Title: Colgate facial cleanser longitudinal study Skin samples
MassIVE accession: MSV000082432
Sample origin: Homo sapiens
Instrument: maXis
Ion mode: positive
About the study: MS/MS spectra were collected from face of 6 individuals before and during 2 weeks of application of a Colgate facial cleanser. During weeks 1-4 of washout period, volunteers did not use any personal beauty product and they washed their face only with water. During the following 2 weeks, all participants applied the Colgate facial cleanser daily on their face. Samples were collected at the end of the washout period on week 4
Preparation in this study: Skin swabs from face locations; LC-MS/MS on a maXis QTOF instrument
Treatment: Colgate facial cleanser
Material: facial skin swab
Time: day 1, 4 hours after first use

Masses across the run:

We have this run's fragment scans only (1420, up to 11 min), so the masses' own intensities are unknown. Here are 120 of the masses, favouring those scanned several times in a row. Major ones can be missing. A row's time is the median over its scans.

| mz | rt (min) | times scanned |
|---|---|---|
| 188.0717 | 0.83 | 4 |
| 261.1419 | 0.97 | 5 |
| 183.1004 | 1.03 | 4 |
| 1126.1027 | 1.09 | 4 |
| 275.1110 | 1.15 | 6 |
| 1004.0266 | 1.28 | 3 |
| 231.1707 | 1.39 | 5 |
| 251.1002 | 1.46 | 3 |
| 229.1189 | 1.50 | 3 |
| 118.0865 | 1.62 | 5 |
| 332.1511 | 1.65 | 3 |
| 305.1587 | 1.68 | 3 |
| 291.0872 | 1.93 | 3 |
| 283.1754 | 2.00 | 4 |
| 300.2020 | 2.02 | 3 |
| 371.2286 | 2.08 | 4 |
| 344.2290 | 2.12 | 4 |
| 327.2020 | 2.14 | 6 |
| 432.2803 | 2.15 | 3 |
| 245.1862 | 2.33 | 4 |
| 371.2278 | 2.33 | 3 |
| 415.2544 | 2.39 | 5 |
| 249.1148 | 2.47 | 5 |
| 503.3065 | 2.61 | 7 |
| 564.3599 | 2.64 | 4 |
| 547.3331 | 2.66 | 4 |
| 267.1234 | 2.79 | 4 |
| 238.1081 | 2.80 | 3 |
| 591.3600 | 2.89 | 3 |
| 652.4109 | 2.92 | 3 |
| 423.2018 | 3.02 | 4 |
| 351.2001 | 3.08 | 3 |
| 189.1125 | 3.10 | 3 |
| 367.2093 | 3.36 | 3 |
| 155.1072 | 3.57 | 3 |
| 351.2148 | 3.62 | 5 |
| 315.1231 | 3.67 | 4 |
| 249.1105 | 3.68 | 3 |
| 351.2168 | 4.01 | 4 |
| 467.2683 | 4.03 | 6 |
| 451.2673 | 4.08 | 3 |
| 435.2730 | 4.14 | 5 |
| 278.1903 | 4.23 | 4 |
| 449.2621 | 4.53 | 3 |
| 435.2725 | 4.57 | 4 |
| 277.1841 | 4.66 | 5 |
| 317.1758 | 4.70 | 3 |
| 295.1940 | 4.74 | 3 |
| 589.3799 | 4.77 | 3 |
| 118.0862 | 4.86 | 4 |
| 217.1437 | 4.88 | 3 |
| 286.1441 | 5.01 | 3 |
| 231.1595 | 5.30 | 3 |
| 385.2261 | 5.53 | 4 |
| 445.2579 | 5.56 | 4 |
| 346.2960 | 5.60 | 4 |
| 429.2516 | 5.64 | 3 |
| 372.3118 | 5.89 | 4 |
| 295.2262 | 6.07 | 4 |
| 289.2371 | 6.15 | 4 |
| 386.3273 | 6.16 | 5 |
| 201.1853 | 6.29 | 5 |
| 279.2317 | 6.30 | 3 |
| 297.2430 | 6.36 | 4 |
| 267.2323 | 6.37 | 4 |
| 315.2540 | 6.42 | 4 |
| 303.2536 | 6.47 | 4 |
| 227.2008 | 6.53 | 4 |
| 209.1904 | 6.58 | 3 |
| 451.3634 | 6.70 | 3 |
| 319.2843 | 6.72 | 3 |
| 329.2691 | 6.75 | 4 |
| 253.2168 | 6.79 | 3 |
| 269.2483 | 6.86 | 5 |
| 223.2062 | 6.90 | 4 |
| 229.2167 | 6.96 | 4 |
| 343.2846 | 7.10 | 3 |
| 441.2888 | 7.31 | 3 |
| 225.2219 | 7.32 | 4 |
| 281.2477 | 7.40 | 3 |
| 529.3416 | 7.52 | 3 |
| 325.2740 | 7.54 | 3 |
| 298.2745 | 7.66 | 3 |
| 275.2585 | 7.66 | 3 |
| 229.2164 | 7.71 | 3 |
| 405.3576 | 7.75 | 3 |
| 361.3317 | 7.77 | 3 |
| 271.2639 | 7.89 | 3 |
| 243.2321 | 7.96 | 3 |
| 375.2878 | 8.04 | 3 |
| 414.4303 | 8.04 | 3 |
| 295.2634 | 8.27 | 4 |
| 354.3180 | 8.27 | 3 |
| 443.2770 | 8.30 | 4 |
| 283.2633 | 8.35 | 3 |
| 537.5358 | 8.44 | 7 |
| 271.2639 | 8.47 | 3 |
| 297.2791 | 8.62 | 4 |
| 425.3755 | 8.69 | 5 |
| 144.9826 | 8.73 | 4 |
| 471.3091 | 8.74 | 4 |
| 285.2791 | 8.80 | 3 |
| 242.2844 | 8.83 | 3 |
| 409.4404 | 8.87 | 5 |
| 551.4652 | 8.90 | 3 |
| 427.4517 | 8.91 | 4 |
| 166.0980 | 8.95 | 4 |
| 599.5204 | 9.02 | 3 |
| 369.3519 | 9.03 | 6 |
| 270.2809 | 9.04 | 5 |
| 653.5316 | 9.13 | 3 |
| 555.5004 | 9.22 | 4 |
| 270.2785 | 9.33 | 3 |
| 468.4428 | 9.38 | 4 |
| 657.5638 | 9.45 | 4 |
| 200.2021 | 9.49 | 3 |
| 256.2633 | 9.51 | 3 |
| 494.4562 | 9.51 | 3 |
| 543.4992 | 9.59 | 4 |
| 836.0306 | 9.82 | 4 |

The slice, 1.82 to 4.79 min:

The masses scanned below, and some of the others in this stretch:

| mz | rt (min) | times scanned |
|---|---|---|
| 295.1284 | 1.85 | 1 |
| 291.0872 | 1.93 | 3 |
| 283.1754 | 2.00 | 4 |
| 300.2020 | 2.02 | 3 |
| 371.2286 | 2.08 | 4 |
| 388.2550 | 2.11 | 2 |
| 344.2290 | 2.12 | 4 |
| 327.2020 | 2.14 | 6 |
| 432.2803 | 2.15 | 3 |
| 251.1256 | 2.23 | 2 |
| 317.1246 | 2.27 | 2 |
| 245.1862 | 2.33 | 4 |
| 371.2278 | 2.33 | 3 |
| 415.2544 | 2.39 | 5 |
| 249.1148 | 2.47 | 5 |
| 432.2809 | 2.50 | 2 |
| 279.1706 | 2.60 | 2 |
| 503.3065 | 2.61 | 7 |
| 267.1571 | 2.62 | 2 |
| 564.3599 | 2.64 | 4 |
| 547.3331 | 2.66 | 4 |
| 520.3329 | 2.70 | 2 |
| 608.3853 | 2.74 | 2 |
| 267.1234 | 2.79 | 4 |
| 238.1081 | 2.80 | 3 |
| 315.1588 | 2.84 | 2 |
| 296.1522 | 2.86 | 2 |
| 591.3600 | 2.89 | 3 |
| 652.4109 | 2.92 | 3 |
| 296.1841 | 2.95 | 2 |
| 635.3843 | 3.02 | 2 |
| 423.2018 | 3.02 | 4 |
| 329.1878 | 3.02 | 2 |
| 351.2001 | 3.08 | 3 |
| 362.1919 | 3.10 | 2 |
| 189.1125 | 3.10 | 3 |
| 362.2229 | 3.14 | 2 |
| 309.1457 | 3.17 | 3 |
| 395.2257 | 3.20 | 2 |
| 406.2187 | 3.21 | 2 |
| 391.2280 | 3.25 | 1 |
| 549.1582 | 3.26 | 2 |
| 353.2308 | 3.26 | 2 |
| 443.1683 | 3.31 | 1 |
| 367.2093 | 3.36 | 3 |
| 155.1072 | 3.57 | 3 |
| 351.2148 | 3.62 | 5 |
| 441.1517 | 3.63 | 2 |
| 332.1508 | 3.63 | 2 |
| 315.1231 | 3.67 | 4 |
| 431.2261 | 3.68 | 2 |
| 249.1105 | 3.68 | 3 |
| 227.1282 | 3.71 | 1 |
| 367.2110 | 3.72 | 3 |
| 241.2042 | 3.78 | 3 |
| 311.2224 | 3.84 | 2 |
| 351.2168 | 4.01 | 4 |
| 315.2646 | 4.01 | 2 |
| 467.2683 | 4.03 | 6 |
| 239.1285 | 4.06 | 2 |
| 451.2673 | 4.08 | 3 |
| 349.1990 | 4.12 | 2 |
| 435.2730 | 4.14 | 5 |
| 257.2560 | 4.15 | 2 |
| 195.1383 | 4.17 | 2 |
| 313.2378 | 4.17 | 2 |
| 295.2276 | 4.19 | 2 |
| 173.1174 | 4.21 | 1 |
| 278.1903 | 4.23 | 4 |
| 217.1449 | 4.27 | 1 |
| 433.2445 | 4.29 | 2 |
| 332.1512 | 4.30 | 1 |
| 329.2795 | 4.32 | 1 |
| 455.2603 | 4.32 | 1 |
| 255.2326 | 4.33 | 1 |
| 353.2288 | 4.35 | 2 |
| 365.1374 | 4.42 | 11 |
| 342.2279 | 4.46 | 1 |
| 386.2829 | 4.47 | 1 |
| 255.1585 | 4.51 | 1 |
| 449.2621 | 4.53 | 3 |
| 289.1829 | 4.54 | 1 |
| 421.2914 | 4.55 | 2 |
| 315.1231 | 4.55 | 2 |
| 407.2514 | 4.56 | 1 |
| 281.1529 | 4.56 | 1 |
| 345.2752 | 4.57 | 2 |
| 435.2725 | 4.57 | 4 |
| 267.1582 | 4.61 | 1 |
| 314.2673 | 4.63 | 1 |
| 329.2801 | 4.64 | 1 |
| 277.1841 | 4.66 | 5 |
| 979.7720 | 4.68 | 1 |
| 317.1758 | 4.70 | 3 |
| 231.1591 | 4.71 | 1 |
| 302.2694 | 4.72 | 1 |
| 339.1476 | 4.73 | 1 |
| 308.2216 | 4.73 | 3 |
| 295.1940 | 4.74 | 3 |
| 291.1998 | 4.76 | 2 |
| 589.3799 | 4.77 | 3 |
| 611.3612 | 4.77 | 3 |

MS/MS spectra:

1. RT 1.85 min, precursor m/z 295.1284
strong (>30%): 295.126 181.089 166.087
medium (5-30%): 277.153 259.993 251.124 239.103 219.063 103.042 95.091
C14H19N2O5+; most likely C14H18N2O5 as [M+H]+. No structure assigned.
Ranked candidates for C14H18N2O5 [M+H]+:
- 0.43 Glutamylphenylalanine, NC(CCC(=O)NC(Cc1ccccc1)C(=O)O)C(=O)O
- 0.05 CC(=O)NC(CO)C(=O)NC(Cc1ccccc1)C(=O)O
- 0.52 other
Peak assignments:
- 166.087 = C9H12NO2+ (loss of C5H7NO3)
- 219.063 = C12H11O4+ (loss of C2H8N2O)
- 239.103 = C11H15N2O4+ (loss of C3H4O)
- 295.126 = precursor

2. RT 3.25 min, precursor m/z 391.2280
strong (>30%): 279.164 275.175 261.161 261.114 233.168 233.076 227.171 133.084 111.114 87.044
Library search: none. No formula scored well. Low-mass fragments fit 87.044 C4H7O2+.

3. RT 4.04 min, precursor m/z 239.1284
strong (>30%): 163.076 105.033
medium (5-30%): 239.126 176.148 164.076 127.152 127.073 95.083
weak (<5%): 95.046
C13H19O4+; most likely C13H18O4 as [M+H]+. No structure assigned.
Peak assignments:
- 105.033 = C7H5O+ (loss of C6H14O3)
- 163.076 = C10H11O2+ (loss of C3H8O2)
- 239.126 = precursor

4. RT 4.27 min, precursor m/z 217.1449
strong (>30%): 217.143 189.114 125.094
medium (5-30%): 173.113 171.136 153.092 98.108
Ion formula C11H21O4+; adduct and structure open. A better scan would help confirm this.

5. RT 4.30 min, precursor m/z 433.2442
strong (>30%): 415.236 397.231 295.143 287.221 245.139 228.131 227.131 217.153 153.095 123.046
Ion formula C21H37O9+; adduct and structure open. A better scan would help confirm this.

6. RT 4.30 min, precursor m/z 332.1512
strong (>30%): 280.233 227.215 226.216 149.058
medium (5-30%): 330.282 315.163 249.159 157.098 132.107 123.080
Best ion formula, uncertain: C18H22NO5+. A better scan would help confirm this. Much of the strong signal is not assigned to this ion.

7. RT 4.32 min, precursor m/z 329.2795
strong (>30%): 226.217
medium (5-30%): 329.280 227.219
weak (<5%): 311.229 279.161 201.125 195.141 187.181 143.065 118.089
C18H37N2O3+; most likely C18H36N2O3 as [M+H]+. No structure assigned. A better scan would help confirm this.
Peak assignments:
- 226.217 = C14H28NO+ (loss of C4H9NO2)
- 329.280 = precursor

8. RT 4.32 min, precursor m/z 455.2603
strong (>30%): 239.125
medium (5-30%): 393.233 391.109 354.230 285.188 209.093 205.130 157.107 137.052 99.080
Ion formula C22H40NaO8+; adduct and structure open. A better scan would help confirm this.

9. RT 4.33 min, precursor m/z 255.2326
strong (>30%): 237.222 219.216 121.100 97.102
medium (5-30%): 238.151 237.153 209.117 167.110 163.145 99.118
C16H31O2+; most likely C16H30O2 as [M+H]+. No structure assigned.

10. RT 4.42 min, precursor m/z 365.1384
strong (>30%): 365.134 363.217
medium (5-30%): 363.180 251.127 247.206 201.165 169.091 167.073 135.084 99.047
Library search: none. No formula scored well.

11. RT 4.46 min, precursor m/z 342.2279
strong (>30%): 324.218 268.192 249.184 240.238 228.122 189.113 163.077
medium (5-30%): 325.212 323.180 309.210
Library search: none. No formula scored well. Neutral losses: H2O to 324.218.

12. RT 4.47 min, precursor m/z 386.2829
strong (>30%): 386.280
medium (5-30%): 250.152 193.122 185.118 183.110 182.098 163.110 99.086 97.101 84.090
Best ion formula, uncertain: C23H36N3O2+. A better scan would help confirm this. Much of the strong signal is not assigned to this ion.

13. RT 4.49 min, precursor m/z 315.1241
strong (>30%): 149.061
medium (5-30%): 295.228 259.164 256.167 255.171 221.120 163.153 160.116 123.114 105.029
Best ion formula, uncertain: C18H19O5+. A better scan would help confirm this. Much of the strong signal is not assigned to this ion.

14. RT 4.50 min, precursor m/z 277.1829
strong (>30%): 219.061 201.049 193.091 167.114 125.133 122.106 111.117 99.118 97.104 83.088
Best ion formula, uncertain: C14H29O3S+.

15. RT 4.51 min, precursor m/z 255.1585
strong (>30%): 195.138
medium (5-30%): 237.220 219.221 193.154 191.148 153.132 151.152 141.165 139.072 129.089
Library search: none. Tentative formulas, best first: C14H23O4+ 0.23. Neutral losses: C2H4O2 to 195.138.

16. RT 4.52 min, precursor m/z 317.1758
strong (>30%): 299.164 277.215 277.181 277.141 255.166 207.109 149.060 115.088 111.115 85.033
Best ion formula, uncertain: C19H25O4+. A better scan would help confirm this. Much of the strong signal is not assigned to this ion.

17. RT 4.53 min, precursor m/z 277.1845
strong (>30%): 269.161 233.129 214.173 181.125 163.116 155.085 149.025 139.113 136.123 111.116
Best ion formula, uncertain: C14H29O3S+. A better scan would help confirm this.

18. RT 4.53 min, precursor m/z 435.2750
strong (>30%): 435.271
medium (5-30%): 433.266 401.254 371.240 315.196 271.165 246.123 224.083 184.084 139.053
Best ion formula, uncertain: C25H39O6+. A better scan would help confirm this.

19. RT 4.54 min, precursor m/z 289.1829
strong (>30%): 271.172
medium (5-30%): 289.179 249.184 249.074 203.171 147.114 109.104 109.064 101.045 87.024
Best ion formula, uncertain: C15H29O3S+. A better scan would help confirm this. Much of the strong signal is not assigned to this ion.

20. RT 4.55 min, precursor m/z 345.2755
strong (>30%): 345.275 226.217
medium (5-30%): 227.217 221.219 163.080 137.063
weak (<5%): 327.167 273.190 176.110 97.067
[M+H]+ of C18H36N2O4; a weak lead is CCCCCCCCCCCC(=O)NCCN(CCO)CC(=O)O or something close to it. A better scan would help confirm this.
Peak assignments:
- 226.217 = C14H28NO+ (loss of C4H9NO3)
- 345.275 = precursor

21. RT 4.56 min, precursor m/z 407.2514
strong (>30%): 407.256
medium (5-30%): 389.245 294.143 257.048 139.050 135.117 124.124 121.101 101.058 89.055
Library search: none. Tentative formulas, best first: C22H35N2O5+ 0.39. Low-mass fragments fit 135.117 C10H15+, 121.101 C9H13+.

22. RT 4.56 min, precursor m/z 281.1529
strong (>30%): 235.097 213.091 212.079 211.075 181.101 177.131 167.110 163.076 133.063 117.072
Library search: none. No formula scored well. Neutral losses: C5H8 to 213.091.

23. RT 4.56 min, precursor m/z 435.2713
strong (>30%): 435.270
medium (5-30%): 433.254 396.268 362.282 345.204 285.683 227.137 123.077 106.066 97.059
Best ion formula, uncertain: C25H39O6+. A better scan would help confirm this.

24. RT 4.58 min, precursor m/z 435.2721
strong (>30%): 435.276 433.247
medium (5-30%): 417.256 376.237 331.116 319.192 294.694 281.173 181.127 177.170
Best ion formula, uncertain: C25H39O6+. A better scan would help confirm this.

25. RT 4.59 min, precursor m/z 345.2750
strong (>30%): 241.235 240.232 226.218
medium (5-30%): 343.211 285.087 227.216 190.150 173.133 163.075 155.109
[M+H]+ of C18H36N2O4; a weak lead is CCCCCCCCCCCC(=O)NCCN(CCO)CC(=O)O or something close to it. A better scan would help confirm this.
Peak assignments:
- 163.075 = C10H11O2+
- 173.133 = C13H17+
- 226.218 = C14H28NO+ (loss of C4H9NO3)
- 240.232 = C15H30NO+ (loss of C3H7NO3)

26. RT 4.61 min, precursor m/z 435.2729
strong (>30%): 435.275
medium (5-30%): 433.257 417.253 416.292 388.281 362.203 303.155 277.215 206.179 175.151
Best ion formula, uncertain: C25H39O6+. A better scan would help confirm this.

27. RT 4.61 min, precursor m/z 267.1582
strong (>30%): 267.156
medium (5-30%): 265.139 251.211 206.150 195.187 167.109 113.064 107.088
Ion formula C15H23O4+; adduct and structure open. A better scan would help confirm this.

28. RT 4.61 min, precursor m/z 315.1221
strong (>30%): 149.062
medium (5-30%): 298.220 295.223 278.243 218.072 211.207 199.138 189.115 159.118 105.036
Best ion formula, uncertain: C18H19O5+. Much of the strong signal is not assigned to this ion.

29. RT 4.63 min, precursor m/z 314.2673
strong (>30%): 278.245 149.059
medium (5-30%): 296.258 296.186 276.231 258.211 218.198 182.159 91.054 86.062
Best ion formula, uncertain: C18H36NO3+.

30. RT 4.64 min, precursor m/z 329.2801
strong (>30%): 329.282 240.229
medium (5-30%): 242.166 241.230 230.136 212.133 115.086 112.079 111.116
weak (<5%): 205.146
Best ion formula, uncertain: C18H37N2O3+. A better scan would help confirm this. Much of the strong signal is not assigned to this ion.

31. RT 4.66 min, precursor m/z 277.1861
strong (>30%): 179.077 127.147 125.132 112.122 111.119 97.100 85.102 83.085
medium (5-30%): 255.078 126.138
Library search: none. No formula scored well. Low-mass fragments fit 127.147 C9H19+, 97.100 C7H13+, 85.102 C6H13+, 83.085 C6H11+.

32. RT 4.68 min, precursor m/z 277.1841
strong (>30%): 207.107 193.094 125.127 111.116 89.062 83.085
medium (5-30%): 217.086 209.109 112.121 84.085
Best ion formula, uncertain: C14H29O3S+. A better scan would help confirm this. Much of the strong signal is not assigned to this ion.

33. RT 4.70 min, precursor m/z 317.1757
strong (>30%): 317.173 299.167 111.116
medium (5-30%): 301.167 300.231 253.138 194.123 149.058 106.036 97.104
Best ion formula, uncertain: C19H25O4+. A better scan would help confirm this.

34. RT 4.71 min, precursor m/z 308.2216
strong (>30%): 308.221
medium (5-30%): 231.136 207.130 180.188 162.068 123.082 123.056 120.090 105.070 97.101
Best ion formula, uncertain: C18H30NO3+.

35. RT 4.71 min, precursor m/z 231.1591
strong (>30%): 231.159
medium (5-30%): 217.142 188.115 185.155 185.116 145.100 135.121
C12H23O4+; most likely C12H22O4 as [M+H]+. No structure assigned.
Peak assignments:
- 145.100 = C11H13+
- 185.116 = C10H17O3+ (loss of C2H6O)
- 185.155 = C11H21O2+ (loss of CH2O2)
- 217.142 = C11H21O4+ (loss of CH2)
- 231.159 = precursor

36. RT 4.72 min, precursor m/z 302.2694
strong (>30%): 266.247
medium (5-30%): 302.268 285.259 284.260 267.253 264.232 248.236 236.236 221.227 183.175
A weak lead: SPB 17:1;O3, C17H35NO3, [M+H]+.
Peak assignments:
- 183.175 = C12H23O+ (loss of C5H13NO2)
- 221.227 = C16H29+
- 236.236 = C16H30N+
- 248.236 = C17H30N+ (loss of 3 H2O)
- 266.247 = C17H32NO+ (loss of 2 H2O)
- 284.260 = C17H34NO2+ (loss of H2O)
- 302.268 = precursor

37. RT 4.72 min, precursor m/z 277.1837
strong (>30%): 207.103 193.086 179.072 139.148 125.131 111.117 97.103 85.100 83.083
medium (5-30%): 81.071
Best ion formula, uncertain: C14H29O3S+. A better scan would help confirm this. Much of the strong signal is not assigned to this ion.

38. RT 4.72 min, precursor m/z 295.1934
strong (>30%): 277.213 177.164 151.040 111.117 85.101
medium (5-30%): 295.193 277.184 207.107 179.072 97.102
Best ion formula, uncertain: C14H31O4S+.
Ranked candidates for C14H30O4S [M+H]+:
- 0.46 sodium-tetradecyl-sulfate, CCCCC(CC)CCC(CC(C)C)OS(=O)(=O)O
- 0.03 6-hydroxytetradecane-1-sulfonic acid, CCCCCCCCC(O)CCCCCS(=O)(=O)O
- 0.03 11-hydroxytetradecane-2-sulfonic acid, CCCC(O)CCCCCCCCC(C)S(=O)(=O)O
- 0.48 other
Peak assignments:
- 85.101 = C6H13+
- 97.102 = C7H13+
- 111.117 = C8H15+
- 177.164 = C13H21+
- 179.072 = C7H15O3S+ (loss of C7H16O)
- 277.184 = C14H29O3S+ (loss of H2O)
- 295.193 = precursor

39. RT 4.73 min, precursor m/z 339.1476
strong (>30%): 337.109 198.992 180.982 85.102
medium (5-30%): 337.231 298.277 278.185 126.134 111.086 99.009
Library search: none. No formula scored well. Low-mass fragments fit 85.102 C6H13+.

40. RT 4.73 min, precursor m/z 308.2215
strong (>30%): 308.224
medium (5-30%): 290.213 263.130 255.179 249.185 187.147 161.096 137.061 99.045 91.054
Ion formula C18H30NO3+; adduct and structure open.
Peak assignments:
- 91.054 = C7H7+
- 99.045 = C5H7O2+
- 137.061 = C8H9O2+ (loss of C10H21NO)
- 161.096 = C11H13O+ (loss of C7H17NO2)
- 187.147 = C14H19+ (loss of C4H11NO3)
- 249.185 = C16H25O2+ (loss of C2H5NO)
- 290.213 = C18H28NO2+ (loss of H2O)
- 308.224 = precursor

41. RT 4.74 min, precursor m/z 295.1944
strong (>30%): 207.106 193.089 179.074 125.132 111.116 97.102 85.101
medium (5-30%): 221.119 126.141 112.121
Best ion formula, uncertain: C14H31O4S+.
Ranked candidates for C14H30O4S [M+H]+:
- 0.46 sodium-tetradecyl-sulfate, CCCCC(CC)CCC(CC(C)C)OS(=O)(=O)O
- 0.54 other
Peak assignments:
- 85.101 = C6H13+
- 97.102 = C7H13+
- 111.116 = C8H15+
- 125.132 = C9H17+
- 179.074 = C7H15O3S+ (loss of C7H16O)
- 193.089 = C8H17O3S+ (loss of C6H14O)
- 207.106 = C9H19O3S+ (loss of C5H12O)
- 221.119 = C10H21O3S+ (loss of C4H10O)

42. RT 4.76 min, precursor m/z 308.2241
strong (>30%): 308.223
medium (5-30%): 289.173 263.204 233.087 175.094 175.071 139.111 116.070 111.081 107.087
Best ion formula, uncertain: C18H30NO3+. A better scan would help confirm this.

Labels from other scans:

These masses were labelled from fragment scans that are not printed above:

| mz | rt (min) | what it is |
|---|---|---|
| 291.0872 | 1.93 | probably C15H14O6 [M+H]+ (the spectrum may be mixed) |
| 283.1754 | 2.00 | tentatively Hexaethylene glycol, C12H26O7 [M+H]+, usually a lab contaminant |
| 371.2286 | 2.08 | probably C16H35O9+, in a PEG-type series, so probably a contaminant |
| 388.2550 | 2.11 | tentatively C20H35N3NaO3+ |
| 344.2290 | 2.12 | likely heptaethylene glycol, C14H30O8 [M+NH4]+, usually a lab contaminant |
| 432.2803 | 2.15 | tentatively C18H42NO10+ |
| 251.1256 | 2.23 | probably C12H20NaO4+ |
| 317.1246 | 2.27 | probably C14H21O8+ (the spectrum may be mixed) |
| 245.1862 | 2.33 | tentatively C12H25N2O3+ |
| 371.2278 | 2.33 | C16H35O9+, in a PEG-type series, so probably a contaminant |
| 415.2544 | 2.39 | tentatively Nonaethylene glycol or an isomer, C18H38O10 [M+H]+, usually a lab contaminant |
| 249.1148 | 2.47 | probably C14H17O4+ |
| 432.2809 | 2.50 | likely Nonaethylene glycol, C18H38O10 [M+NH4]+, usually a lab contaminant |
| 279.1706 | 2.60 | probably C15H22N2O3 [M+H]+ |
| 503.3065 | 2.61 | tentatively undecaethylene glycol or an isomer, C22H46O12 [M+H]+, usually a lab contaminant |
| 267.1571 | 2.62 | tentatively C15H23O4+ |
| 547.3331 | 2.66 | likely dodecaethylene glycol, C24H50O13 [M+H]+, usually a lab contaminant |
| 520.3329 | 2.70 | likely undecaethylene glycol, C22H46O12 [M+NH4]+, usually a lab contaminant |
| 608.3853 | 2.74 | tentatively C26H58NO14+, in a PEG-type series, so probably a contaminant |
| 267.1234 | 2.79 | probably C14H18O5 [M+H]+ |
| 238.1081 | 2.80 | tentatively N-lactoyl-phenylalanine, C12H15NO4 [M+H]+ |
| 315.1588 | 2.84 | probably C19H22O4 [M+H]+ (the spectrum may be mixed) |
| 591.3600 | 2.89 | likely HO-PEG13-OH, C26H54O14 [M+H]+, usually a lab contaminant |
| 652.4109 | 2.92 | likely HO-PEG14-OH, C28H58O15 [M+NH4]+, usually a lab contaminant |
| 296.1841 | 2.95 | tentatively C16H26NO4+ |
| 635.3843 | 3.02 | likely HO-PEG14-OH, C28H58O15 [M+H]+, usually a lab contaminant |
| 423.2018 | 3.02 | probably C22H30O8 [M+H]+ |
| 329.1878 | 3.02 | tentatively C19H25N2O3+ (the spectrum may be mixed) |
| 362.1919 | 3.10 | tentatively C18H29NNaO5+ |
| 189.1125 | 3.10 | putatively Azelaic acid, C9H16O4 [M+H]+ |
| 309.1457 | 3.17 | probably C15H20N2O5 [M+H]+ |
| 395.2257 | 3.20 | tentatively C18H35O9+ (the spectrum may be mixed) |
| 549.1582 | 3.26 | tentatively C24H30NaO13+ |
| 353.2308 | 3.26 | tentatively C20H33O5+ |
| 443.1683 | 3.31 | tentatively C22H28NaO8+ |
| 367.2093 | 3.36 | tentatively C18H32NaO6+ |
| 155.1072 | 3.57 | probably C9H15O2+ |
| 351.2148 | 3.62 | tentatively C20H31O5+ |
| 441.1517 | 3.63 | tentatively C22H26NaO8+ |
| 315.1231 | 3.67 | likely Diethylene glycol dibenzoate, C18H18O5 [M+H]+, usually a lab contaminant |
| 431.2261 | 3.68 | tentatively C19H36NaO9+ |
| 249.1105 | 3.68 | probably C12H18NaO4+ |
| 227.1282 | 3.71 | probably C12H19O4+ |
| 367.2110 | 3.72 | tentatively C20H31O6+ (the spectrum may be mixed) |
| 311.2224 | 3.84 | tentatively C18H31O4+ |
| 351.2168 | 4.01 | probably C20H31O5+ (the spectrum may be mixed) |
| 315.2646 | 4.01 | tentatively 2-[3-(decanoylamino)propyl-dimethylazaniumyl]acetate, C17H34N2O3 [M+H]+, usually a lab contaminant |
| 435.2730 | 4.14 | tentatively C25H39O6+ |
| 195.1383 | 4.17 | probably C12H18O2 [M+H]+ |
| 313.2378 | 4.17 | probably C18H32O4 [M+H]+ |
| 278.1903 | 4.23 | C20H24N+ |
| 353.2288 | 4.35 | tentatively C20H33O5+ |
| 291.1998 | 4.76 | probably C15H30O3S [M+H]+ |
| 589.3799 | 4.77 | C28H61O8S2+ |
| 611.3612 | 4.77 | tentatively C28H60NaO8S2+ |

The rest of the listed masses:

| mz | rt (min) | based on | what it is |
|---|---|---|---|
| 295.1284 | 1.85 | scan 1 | probably C14H18N2O5 [M+H]+ |
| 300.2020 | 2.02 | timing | probably [M+NH4]+ of the molecule that gives 283.1754 (tentatively Hexaethylene glycol), usually a lab contaminant |
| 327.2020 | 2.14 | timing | probably [M+H]+ of the molecule that gives 344.2290 (likely heptaethylene glycol), usually a lab contaminant |
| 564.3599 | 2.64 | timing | probably [M+NH4]+ of the molecule that gives 547.3331 (likely dodecaethylene glycol), usually a lab contaminant |
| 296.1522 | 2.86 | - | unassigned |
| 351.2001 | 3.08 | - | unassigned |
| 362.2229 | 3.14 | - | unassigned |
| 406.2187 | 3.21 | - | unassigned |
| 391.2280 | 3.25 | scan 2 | unassigned |
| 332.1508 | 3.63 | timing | probably [M+NH4]+ of the molecule that gives 315.1231 (likely Diethylene glycol dibenzoate), usually a lab contaminant |
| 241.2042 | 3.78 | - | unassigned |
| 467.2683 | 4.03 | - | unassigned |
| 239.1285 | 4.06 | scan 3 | probably C13H18O4 [M+H]+ |
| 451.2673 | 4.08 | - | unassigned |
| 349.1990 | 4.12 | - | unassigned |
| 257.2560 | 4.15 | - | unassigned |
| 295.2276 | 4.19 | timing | probably [M+H-H2O]+ of the molecule that gives 313.2378 (C18H32O4) |
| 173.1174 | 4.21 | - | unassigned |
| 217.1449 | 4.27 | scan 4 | probably C11H21O4+ |
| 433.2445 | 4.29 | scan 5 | probably C21H37O9+ |
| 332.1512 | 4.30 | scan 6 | tentatively C18H22NO5+ (the spectrum may be mixed) |
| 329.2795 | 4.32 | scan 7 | probably C18H36N2O3 [M+H]+ |
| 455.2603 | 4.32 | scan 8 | probably C22H40NaO8+ |
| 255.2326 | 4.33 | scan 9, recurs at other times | probably C16H30O2 [M+H]+ (perhaps background, or a peak's tail) |
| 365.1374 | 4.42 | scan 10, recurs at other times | unassigned (perhaps background, or a peak's tail) |
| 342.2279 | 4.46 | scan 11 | unassigned |
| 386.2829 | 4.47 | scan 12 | tentatively C23H36N3O2+ (the spectrum may be mixed) |
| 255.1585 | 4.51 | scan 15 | unassigned |
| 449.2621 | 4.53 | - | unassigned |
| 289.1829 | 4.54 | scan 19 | tentatively C15H29O3S+ (the spectrum may be mixed) |
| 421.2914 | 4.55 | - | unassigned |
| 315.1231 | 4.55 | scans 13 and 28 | tentatively C18H19O5+ (the spectrum may be mixed) |
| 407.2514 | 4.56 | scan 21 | unassigned |
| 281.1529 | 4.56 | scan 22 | unassigned |
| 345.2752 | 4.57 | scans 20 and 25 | tentatively CCCCCCCCCCCC(=O)NCCN(CCO)CC(=O)O or an isomer, C18H36N2O4 [M+H]+, usually a lab contaminant |
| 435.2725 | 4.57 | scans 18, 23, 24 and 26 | tentatively C25H39O6+ |
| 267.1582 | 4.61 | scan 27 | probably C15H23O4+ |
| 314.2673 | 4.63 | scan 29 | tentatively C18H36NO3+ |
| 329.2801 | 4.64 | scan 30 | tentatively C18H37N2O3+ (the spectrum may be mixed) |
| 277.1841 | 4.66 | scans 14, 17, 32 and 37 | tentatively C14H29O3S+ |
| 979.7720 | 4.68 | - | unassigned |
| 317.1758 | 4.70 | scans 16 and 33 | tentatively C19H25O4+ (the spectrum may be mixed) |
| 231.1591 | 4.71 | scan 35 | probably C12H22O4 [M+H]+ |
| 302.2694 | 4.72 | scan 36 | tentatively SPB 17:1;O3, C17H35NO3 [M+H]+ |
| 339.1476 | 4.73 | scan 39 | unassigned |
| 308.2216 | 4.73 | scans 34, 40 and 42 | tentatively C18H30NO3+ |
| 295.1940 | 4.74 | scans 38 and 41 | tentatively C14H31O4S+ |

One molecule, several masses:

- At 2.00 min, 2 masses probably come from one molecule, tentatively Hexaethylene glycol (C12H26O7), usually a lab contaminant: 283.1754 [M+H]+ and 300.2020 [M+NH4]+.
- At 2.12 min, 2 masses probably come from one molecule, likely heptaethylene glycol (C14H30O8), usually a lab contaminant: 344.2290 [M+NH4]+ and 327.2020 [M+H]+.
- At 2.66 min, 2 masses probably come from one molecule, likely dodecaethylene glycol (C24H50O13), usually a lab contaminant: 547.3331 [M+H]+ and 564.3599 [M+NH4]+.
- At 3.67 min, 2 masses probably come from one molecule, likely Diethylene glycol dibenzoate (C18H18O5), usually a lab contaminant: 315.1231 [M+H]+ and 332.1508 [M+NH4]+.
- At 4.17 min, 2 masses probably come from one molecule, C18H32O4: 313.2378 [M+H]+ and 295.2276 [M+H-H2O]+.